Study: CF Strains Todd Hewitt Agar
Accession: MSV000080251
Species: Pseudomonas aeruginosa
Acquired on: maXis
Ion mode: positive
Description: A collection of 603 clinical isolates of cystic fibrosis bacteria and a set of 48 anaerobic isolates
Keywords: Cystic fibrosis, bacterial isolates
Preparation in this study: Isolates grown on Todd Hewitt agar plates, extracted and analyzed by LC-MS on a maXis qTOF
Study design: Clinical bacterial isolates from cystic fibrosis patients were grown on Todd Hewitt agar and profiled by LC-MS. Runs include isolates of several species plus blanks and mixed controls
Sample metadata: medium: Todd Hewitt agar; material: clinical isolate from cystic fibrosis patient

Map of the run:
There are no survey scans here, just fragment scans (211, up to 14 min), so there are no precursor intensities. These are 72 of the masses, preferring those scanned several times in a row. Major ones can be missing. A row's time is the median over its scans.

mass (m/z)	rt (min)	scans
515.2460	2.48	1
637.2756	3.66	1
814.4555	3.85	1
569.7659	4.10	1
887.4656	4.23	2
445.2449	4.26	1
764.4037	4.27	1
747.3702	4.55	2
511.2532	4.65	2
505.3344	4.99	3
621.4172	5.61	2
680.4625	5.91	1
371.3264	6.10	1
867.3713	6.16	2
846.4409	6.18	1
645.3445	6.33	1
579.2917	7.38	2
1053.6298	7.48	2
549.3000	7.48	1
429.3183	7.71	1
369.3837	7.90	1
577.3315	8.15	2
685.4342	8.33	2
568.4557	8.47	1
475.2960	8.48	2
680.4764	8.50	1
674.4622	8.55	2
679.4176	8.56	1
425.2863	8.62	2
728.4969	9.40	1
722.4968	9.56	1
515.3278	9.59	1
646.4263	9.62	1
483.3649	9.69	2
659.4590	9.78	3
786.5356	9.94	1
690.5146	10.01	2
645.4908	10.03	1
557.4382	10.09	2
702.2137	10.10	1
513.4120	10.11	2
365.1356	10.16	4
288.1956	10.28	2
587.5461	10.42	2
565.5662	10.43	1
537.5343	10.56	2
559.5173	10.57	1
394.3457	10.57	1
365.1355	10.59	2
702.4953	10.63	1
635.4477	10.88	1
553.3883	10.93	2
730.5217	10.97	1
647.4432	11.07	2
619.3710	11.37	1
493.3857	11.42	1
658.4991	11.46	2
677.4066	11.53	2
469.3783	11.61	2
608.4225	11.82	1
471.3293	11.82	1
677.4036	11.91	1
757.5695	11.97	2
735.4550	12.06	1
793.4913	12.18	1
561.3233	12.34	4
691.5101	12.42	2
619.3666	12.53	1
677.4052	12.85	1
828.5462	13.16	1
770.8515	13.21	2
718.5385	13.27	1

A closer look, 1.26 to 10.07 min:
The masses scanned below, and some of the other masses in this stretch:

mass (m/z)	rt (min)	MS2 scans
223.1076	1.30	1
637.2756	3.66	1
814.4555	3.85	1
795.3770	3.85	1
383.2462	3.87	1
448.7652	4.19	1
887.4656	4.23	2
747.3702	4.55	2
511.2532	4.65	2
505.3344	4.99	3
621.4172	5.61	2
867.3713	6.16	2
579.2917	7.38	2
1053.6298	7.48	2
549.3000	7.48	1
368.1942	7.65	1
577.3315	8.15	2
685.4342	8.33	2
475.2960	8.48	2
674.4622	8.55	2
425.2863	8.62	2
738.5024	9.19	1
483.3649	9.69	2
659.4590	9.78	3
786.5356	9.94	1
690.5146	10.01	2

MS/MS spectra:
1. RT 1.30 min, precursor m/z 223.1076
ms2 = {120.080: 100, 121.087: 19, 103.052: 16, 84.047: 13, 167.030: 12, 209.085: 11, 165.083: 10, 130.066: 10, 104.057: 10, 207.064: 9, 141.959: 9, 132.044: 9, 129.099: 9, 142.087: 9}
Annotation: C11H15N2O3+; most likely C11H14N2O3 as [M+H]+. No structure assigned.
Annotated peaks: 120.080 = C8H10N+; 130.066 = C9H8N+ loss of C2H7NO3; 132.044 = C8H6NO+ loss of C3H9NO2; 142.087 = C7H12NO2+ loss of C4H3NO

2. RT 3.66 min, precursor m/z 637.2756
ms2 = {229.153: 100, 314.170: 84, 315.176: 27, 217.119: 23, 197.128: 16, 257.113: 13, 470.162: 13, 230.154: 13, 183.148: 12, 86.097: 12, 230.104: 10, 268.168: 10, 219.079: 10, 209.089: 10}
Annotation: Fragments with one fitting formula: 86.097 C5H12N+.

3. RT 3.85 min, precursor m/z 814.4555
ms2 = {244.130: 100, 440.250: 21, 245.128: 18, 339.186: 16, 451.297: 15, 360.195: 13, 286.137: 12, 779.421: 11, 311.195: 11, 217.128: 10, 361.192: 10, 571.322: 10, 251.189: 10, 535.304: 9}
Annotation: C37H64N7O13+; most likely C37H63N7O13 as [M+H]+. No structure assigned. A better scan would help confirm this.
Annotated peaks: 217.128 = C8H17N4O3+; 245.128 = C14H17N2O2+; 779.421 = C37H59N6O12+ loss of H2O + NH3

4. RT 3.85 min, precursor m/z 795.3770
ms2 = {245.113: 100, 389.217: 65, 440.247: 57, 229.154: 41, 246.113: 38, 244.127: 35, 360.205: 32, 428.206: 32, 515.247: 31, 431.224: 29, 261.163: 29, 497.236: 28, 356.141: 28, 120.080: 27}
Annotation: Fragments with one fitting formula: 120.080 C8H10N+.

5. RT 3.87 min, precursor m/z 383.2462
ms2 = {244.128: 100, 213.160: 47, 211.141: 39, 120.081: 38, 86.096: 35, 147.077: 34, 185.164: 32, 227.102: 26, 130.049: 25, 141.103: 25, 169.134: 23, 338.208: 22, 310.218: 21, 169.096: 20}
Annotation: Fragments with one fitting formula: 120.081 C8H10N+, 86.096 C5H12N+.

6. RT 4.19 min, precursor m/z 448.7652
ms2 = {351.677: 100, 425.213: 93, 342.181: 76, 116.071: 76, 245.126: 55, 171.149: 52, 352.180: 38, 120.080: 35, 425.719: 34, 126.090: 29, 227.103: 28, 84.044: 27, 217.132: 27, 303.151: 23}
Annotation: Fragments with one fitting formula: 120.080 C8H10N+, 116.071 C5H10NO2+, 84.044 C4H6NO+.

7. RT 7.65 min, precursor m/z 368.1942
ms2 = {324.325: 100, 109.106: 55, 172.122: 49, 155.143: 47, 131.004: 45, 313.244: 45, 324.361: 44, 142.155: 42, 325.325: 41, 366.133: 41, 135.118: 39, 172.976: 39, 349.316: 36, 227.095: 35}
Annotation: Fragments with one fitting formula: 155.143 C10H19O+, 135.118 C10H15+.

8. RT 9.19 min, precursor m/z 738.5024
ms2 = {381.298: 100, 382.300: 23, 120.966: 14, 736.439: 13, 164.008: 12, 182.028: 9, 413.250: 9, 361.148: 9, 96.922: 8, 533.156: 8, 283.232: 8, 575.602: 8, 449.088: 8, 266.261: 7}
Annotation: A weak lead: PE 34:2, C39H74NO8P, [M+Na]+. This ion alone may not settle the call.
Annotated peaks: 164.008 = C2H8NNaO4P+

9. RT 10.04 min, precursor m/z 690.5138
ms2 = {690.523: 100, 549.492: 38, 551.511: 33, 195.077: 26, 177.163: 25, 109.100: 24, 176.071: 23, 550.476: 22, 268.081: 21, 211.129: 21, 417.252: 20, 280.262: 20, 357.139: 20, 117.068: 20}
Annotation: Best ion formula, uncertain: C38H74O8P+. The selected precursor is its M+1 isotope peak.

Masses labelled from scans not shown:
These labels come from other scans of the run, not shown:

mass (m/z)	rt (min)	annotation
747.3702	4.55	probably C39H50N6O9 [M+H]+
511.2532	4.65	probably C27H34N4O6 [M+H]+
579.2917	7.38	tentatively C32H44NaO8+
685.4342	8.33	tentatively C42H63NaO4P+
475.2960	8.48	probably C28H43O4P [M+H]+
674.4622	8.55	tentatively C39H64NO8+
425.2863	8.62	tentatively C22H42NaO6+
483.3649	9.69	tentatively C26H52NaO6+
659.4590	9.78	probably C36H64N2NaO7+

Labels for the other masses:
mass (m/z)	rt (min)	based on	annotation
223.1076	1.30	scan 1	probably C11H14N2O3 [M+H]+
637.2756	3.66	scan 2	unknown
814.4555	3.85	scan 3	probably C37H63N7O13 [M+H]+
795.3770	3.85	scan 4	unknown
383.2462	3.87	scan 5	unknown
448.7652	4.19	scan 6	unknown
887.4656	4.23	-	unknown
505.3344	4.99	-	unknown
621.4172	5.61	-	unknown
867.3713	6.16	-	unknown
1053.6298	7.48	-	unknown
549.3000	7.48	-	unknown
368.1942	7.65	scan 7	unknown
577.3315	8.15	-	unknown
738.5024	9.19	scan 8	tentatively PE 34:2, C39H74NO8P [M+Na]+
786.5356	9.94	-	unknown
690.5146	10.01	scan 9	perhaps an isotope peak of C38H74O8P+